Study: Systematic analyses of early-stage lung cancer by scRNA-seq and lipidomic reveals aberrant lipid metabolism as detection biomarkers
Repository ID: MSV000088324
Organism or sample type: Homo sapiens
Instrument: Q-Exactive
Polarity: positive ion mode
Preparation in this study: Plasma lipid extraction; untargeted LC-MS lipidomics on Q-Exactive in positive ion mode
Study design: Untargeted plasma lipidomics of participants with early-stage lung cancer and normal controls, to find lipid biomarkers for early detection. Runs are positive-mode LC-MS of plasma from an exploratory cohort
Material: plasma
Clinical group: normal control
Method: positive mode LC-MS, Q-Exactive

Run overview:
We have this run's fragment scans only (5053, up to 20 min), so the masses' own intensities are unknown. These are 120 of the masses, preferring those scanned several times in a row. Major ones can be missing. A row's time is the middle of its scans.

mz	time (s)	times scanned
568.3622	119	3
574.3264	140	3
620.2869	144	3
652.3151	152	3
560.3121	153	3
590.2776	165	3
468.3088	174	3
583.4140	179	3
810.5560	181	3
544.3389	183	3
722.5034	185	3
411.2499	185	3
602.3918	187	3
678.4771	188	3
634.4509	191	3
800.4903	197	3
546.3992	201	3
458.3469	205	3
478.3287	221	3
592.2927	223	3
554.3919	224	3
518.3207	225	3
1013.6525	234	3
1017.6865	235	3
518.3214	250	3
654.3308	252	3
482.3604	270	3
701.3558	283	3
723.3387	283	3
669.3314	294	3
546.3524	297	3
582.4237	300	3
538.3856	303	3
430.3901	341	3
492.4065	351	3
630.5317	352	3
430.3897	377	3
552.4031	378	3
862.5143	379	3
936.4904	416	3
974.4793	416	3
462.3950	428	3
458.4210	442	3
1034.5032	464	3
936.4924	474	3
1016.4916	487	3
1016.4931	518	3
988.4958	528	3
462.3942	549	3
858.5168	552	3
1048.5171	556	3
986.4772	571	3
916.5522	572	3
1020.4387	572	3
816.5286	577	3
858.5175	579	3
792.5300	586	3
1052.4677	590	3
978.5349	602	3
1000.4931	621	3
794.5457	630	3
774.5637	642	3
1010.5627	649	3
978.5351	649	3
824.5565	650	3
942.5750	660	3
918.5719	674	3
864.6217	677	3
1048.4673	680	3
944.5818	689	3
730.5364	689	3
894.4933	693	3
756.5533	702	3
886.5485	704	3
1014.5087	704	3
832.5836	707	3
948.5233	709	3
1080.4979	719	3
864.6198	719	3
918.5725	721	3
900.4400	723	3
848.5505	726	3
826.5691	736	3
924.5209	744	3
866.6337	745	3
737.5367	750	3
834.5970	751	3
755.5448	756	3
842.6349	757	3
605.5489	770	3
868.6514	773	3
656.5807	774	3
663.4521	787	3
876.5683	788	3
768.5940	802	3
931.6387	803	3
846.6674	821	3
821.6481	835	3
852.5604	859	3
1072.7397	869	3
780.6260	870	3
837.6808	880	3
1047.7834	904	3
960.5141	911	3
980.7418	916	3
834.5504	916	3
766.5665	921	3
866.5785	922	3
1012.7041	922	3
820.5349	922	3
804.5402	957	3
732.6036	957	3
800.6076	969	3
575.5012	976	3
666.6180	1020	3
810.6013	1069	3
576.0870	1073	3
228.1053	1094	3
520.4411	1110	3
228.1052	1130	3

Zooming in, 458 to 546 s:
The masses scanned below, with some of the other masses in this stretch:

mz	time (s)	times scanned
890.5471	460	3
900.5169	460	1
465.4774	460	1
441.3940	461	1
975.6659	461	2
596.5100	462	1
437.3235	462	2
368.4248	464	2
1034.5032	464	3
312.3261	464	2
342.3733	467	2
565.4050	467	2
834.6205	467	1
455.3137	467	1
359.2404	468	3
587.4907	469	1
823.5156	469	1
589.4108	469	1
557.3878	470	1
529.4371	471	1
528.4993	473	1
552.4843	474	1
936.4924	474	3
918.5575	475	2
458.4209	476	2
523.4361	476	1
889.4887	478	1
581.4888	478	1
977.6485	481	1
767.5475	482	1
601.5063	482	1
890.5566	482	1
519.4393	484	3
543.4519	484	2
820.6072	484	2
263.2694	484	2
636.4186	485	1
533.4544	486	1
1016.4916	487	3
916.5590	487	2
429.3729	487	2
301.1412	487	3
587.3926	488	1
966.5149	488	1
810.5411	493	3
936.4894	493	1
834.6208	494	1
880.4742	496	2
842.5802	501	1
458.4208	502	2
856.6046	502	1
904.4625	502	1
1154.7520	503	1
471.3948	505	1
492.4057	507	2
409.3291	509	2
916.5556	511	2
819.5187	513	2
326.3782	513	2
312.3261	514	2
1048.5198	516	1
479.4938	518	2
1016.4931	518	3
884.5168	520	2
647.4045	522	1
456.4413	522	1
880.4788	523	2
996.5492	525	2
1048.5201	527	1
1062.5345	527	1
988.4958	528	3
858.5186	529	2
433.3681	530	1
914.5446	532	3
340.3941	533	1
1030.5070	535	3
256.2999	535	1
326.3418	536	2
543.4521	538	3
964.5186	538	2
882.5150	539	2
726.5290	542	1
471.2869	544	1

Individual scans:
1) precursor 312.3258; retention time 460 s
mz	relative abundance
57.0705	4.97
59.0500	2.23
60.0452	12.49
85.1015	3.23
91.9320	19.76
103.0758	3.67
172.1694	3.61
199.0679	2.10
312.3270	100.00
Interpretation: Ion formula probably C20H42NO+. Possibly formed in the source.
Peaks:
- 57.0705: C4H9+
- 59.0500: C3H7O+
- 60.0452: C2H6NO+
- 85.1015: C6H13+
- 172.1694: C10H22NO+
- 312.3270: precursor

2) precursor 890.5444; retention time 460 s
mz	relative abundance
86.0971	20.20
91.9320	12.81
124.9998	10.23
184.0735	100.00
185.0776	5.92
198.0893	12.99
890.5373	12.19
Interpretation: Ion formula probably C47H82NNaO11P+. This ion alone may not settle the call.
Peaks:
- 86.0971: C5H12N+

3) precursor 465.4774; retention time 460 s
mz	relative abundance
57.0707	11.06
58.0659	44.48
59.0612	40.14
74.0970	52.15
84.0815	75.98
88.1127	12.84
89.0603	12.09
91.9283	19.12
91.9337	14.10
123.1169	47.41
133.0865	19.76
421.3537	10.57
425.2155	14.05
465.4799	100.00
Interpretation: Ion formula probably C30H61N2O+.
Peaks:
- 57.0707: C4H9+
- 58.0659: C3H8N+
- 59.0612: C2H7N2+
- 74.0970: C4H12N+
- 84.0815: C5H10N+
- 88.1127: C5H14N+
- 123.1169: C9H15+
- 465.4799: precursor

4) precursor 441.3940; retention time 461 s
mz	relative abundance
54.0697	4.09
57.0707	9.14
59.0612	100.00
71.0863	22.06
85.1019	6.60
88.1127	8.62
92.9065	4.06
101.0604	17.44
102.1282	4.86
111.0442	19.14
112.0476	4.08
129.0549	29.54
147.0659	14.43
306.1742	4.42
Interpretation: Ion C27H53O4+, likely [M+H]+ of C27H52O4; structure open. Likely class: Fatty Acyls.
Peaks:
- 57.0707: C4H9+
- 71.0863: C5H11+
- 85.1019: C6H13+
- 101.0604: C5H9O2+
- 111.0442: C6H7O2+
- 129.0549: C6H9O3+
- 147.0659: C6H11O4+
Chance of each structure for C27H52O4 [M+H]+:
- CCCCCCCCCCCCCOC(=O)CCCCC(=O)OCCCCCCCC (in silico), p=14%
- not listed, p=86%

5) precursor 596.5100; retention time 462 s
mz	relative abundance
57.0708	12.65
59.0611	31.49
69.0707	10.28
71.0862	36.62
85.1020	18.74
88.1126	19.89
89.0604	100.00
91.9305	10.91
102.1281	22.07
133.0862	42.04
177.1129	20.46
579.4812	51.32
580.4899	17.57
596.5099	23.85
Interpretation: Composition C32H70NO8+; not identified further. Likely class: Organooxygen compounds.
Peaks:
- 57.0708: C4H9+
- 69.0707: C5H9+
- 71.0862: C5H11+
- 85.1020: C6H13+
- 579.4812: C32H67O8+ (loss of NH3)
- 596.5099: precursor

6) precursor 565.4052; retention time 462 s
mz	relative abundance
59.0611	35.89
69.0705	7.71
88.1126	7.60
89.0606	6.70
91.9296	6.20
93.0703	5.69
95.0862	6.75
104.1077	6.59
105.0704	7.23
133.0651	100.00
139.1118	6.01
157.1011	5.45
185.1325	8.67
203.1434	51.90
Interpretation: Likely Canthaxanthin (Euglenanone), CC(C=CC=C(C)C=CC1=C(C)C(=O)CCC1(C)C)=CC=CC=C(C)C=CC=C(C)C=CC1=C(C)C(=O)CCC1(C)C (C40H52O2, [M+H]+).
Peaks:
- 69.0705: C5H9+
- 93.0703: C7H9+
- 95.0862: C7H11+
- 105.0704: C8H9+
- 133.0651: C9H9O+
- 139.1118: C9H15O+ from *C1=C(C)C(=O)CCC1(C)C
- 157.1011: C12H13+
- 185.1325: C14H17+
- 203.1434: C14H19O+ from *C=C(C)C=CC1=C(C)C(=O)CCC1(C)C
Chance of each structure for C40H52O2 [M+H]+:
- Canthaxanthin (Euglenanone), CC(C=CC=C(C)C=CC1=C(C)C(=O)CCC1(C)C)=CC=CC=C(C)C=CC=C(C)C=CC1=C(C)C(=O)CCC1(C)C, p=76%
- CC(C=CC=C(C)C=CC1=CC(=O)C(C)CC1(C)C)=CC=CC=C(C)C=CC=C(C)C=CC1=C(C)C(=O)CCC1(C)C, p=5%
- not listed, p=19%

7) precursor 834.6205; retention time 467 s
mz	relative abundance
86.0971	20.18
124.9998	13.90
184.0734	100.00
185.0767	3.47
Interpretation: A weak lead: PC 37:1;O2, C45H88NO10P, [M+H]+.
Peaks:
- 86.0971: C5H12N+
- 124.9998: C2H6O4P+

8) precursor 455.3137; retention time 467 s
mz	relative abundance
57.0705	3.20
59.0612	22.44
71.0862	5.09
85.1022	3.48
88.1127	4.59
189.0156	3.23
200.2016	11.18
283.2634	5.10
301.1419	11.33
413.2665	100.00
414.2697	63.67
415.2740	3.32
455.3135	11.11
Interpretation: Ion formula probably C27H44NaO4+.
Peaks:
- 71.0862: C5H11+
- 283.2634: C18H35O2+
- 301.1419: C16H22NaO4+
- 413.2665: C24H38NaO4+ (loss of C3H6)
- 455.3135: precursor
Chance of each structure for C27H44O4 [M+Na]+:
- 1-O-hexadecyl 2-O-propan-2-yl benzene-1,2-dicarboxylate, CCCCCCCCCCCCCCCCOC(=O)c1ccccc1C(=O)OC(C)C, p=29%
- not listed, p=71%

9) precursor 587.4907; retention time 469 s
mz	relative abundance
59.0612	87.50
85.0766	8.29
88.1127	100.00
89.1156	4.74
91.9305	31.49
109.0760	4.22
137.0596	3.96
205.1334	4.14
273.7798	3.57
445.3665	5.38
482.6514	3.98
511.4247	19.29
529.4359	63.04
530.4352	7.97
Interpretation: Fragments with one fitting formula: 88.1127 C5H14N+, 85.0766 C4H9N2+, 59.0612 C2H7N2+.

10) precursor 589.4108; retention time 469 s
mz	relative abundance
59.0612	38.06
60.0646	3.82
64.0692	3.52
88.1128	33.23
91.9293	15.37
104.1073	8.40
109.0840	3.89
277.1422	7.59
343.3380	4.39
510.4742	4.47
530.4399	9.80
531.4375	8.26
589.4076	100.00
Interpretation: Ion formula probably C33H58NaO7+. This ion alone may not settle the call.

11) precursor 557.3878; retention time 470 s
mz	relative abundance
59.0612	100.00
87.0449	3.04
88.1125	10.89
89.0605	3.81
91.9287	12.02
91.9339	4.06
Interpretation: Fragments with one fitting formula: 88.1125 C5H14N+, 59.0612 C2H7N2+.

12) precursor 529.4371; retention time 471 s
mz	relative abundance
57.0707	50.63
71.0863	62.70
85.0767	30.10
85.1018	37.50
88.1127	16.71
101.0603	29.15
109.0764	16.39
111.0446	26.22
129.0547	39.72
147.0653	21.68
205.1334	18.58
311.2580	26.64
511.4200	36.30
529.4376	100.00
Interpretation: Fragments with one fitting formula: 109.0764 C6H9N2+, 88.1127 C5H14N+, 85.1018 C6H13+, 85.0767 C4H9N2+, 71.0863 C5H11+, 57.0707 C4H9+. Tentative formulas, best first: C33H57N2O3+, score 0.35.

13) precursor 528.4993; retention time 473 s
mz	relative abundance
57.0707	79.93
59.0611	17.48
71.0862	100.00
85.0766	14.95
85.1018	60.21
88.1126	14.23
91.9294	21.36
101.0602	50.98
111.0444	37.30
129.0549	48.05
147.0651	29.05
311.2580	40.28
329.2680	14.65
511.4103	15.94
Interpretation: Ion C32H66NO4+, likely [M+NH4]+ of C32H62O4; structure open. Likely class: Fatty Acyls.
Peaks:
- 57.0707: C4H9+
- 71.0862: C5H11+
- 85.1018: C6H13+
- 101.0602: C5H9O2+
- 111.0444: C6H7O2+
- 129.0549: C6H9O3+
- 147.0651: C6H11O4+
- 329.2680: C19H37O4+
Chance of each structure for C32H62O4 [M+NH4]+:
- bis(11-methyldodecyl) hexanedioate, CC(C)CCCCCCCCCCOC(=O)CCCCC(=O)OCCCCCCCCCCC(C)C, p=16%
- ditridecyl hexanedioate, CCCCCCCCCCCCCOC(=O)CCCCC(=O)OCCCCCCCCCCCCC, p=12%
- not listed, p=72%

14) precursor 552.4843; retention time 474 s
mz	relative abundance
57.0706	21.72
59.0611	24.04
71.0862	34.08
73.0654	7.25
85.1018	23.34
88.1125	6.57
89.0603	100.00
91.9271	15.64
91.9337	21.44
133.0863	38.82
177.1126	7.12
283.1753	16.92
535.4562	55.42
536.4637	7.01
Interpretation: Tentatively CCCCCCCCCCCCCCCCCCOCCOCCOCCOCCOCCOCCO or a related isomer (C30H62O7, [M+NH4]+).
Peaks:
- 57.0706: C4H9+
- 71.0862: C5H11+
- 73.0654: C4H9O+
- 85.1018: C6H13+
- 283.1753: C12H27O7+
- 535.4562: C30H63O7+ (loss of NH3)

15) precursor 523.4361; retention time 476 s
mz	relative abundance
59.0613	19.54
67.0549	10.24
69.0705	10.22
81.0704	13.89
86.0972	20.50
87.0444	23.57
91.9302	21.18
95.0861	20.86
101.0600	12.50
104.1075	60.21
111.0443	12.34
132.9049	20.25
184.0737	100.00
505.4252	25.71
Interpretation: Fragments with one fitting formula: 104.1075 C5H14NO+, 95.0861 C7H11+, 87.0444 C4H7O2+, 86.0972 C5H12N+, 81.0704 C6H9+, 69.0705 C5H9+, 67.0549 C5H7+, 59.0613 C2H7N2+.

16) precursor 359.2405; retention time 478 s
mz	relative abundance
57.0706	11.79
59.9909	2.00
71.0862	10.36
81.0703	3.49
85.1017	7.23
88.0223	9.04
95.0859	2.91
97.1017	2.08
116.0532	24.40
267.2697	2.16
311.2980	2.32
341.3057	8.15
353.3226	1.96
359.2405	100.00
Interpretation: Composition C17H36NaO6+; not identified further. This ion alone may not settle the call.

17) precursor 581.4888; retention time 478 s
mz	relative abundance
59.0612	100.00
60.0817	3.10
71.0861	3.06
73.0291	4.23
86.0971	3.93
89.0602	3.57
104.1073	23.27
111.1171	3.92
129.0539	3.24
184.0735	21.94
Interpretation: Fragments with one fitting formula: 104.1073 C5H14NO+, 59.0612 C2H7N2+. Tentative formulas, best first: C34H65N2O5+, score 0.46.

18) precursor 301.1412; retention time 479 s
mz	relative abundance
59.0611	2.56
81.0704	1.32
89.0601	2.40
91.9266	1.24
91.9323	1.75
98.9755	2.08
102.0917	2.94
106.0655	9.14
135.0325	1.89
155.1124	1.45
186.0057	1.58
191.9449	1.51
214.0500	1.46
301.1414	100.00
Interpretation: Fragments with one fitting formula: 106.0655 C7H8N+, 89.0601 C4H9O2+, 81.0704 C6H9+, 59.0611 C2H7N2+.

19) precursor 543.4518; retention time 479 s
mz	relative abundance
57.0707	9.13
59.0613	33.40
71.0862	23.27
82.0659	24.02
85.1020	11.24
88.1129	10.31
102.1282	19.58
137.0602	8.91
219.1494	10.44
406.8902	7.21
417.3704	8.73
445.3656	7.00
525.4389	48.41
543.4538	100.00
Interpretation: Fragments with one fitting formula: 102.1282 C6H16N+, 88.1129 C5H14N+, 85.1020 C6H13+, 82.0659 C5H8N+, 71.0862 C5H11+, 59.0613 C2H7N2+, 57.0707 C4H9+.

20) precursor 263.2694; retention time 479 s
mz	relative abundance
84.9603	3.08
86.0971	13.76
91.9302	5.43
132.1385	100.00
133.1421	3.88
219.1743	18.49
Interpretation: Ion formula probably C14H35N2O2+.
Peaks:
- 86.0971: C5H12N+
- 132.1385: C7H18NO+

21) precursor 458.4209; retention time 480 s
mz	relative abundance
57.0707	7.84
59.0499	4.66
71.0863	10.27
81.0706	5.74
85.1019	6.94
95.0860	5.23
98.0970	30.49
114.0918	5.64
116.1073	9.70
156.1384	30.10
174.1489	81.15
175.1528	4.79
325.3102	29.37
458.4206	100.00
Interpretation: Ion C27H56NO4+, likely [M+H]+ of C27H55NO4; structure open. Likely class: Fatty Acyls.
Peaks:
- 57.0707: C4H9+
- 59.0499: C3H7O+
- 71.0863: C5H11+
- 81.0706: C6H9+
- 85.1019: C6H13+
- 95.0860: C7H11+
- 98.0970: C6H12N+
- 114.0918: C6H12NO+
- 116.1073: C6H14NO+
- 156.1384: C9H18NO+
- 174.1489: C9H20NO2+
- 325.3102: C21H41O2+
- 458.4206: precursor
Chance of each structure for C27H55NO4 [M+H]+:
- CCCCCCCCCCCCCCCCCC(=O)OC(C)CN(CC(C)O)CC(C)O (in silico), p=10%
- not listed, p=90%

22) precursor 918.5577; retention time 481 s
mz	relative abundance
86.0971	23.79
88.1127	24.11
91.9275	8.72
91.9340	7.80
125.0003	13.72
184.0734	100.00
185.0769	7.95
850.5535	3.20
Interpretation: Fragments with one fitting formula: 88.1127 C5H14N+, 86.0971 C5H12N+.

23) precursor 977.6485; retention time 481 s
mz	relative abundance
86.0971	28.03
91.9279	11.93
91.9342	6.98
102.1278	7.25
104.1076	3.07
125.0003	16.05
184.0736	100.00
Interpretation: Fragments with one fitting formula: 102.1278 C6H16N+, 86.0971 C5H12N+.

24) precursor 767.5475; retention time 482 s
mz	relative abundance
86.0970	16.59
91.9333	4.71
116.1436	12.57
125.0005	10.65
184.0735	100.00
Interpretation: Fragments with one fitting formula: 116.1436 C7H18N+, 86.0970 C5H12N+.

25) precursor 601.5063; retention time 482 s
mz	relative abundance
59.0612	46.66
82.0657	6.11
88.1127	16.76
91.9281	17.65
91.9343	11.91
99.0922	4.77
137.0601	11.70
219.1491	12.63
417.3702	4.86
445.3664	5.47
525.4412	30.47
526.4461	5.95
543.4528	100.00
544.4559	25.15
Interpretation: Fragments with one fitting formula: 88.1127 C5H14N+, 82.0657 C5H8N+, 59.0612 C2H7N2+.

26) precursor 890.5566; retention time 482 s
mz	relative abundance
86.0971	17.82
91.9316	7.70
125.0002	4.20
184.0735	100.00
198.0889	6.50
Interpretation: Ion formula probably C47H82NNaO11P+. This ion alone may not settle the call.
Peaks:
- 86.0971: C5H12N+

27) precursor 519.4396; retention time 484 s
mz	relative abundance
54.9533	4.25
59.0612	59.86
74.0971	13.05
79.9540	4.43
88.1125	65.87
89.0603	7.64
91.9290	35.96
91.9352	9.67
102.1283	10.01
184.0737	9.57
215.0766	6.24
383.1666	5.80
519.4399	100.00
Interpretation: Composition C31H60NaO4+; not identified further. This ion alone may not settle the call. Some main peaks are unassigned, so the spectrum may be mixed.

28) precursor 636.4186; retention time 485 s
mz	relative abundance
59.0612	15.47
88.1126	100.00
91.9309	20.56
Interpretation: Fragments with one fitting formula: 88.1126 C5H14N+, 59.0612 C2H7N2+.

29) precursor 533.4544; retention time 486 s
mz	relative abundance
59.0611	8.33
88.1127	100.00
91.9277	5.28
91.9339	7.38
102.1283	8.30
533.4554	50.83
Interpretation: Composition C32H62NaO4+; not identified further. This ion alone may not settle the call. Some main peaks are unassigned, so the spectrum may be mixed.

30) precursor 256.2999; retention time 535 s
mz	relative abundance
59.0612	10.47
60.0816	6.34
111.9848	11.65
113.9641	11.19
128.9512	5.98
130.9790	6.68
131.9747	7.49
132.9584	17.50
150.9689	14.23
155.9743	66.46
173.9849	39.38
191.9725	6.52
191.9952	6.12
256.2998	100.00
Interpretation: Ion formula probably C17H38N+. Some main peaks are unassigned, so the spectrum may be mixed.

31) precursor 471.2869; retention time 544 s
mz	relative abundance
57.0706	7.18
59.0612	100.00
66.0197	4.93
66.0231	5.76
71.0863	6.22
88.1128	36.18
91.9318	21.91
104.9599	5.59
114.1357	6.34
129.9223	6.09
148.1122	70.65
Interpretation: Fragments with one fitting formula: 88.1128 C5H14N+, 71.0863 C5H11+, 59.0612 C2H7N2+, 57.0706 C4H9+. Tentative formulas, best first: C27H39N2O5+, score 0.13; C24H43N2O5S+, score 0.09.

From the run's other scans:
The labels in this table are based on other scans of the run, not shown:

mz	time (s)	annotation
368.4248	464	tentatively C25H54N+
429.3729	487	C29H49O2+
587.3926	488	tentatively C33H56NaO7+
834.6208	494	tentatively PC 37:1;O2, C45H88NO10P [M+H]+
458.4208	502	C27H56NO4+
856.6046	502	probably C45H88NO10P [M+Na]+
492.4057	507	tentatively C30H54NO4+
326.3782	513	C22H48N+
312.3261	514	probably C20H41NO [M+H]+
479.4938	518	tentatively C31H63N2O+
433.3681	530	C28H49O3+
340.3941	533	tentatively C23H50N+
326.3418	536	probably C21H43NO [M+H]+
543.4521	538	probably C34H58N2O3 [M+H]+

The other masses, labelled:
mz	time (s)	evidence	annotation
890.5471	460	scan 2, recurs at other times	tentatively C47H82NNaO11P+ (perhaps background, or a peak's tail)
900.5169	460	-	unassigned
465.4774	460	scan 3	tentatively C30H61N2O+
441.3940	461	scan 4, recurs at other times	probably C27H52O4 [M+H]+ (perhaps background, or a peak's tail)
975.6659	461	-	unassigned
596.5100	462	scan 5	C32H70NO8+
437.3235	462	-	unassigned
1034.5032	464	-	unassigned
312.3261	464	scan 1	tentatively C20H42NO+
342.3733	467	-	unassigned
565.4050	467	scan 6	likely Canthaxanthin (Euglenanone), C40H52O2 [M+H]+
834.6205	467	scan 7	tentatively PC 37:1;O2, C45H88NO10P [M+H]+
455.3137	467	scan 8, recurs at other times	tentatively C27H44NaO4+ (perhaps background, or a peak's tail)
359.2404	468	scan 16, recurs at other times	probably C17H36NaO6+ (perhaps background, or a peak's tail)
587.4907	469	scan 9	unassigned
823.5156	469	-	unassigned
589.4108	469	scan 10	tentatively C33H58NaO7+
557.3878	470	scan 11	unassigned
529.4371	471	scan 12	unassigned
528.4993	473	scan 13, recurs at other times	probably C32H62O4 [M+NH4]+ (perhaps background, or a peak's tail)
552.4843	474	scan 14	tentatively CCCCCCCCCCCCCCCCCCOCCOCCOCCOCCOCCOCCO or an isomer, C30H62O7 [M+NH4]+, usually a lab contaminant
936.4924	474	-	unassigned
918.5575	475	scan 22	unassigned
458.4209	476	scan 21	probably C27H55NO4 [M+H]+
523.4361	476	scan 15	unassigned
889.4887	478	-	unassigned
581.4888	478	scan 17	unassigned
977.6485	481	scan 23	unassigned
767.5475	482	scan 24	unassigned
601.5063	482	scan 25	unassigned
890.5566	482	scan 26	tentatively C47H82NNaO11P+
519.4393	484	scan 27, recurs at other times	probably C31H60NaO4+ (the spectrum may be mixed) (perhaps background, or a peak's tail)
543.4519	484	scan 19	unassigned
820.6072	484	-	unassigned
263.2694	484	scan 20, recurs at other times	tentatively C14H35N2O2+ (perhaps background, or a peak's tail)
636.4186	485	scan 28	unassigned
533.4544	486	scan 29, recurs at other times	probably C32H62NaO4+ (the spectrum may be mixed) (perhaps background, or a peak's tail)
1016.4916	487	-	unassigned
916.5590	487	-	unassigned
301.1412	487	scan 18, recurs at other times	unassigned (perhaps background, or a peak's tail)
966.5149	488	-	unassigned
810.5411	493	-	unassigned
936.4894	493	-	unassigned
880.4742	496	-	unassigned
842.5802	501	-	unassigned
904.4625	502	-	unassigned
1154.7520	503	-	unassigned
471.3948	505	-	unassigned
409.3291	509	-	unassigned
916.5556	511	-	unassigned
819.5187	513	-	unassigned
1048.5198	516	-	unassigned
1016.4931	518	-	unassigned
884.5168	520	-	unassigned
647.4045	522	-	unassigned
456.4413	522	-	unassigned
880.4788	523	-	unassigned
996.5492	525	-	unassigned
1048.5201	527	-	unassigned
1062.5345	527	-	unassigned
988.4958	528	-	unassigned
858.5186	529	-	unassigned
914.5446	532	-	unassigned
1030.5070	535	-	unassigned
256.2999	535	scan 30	tentatively C17H38N+ (the spectrum may be mixed)
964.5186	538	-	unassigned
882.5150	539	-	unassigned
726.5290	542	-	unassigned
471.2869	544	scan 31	unassigned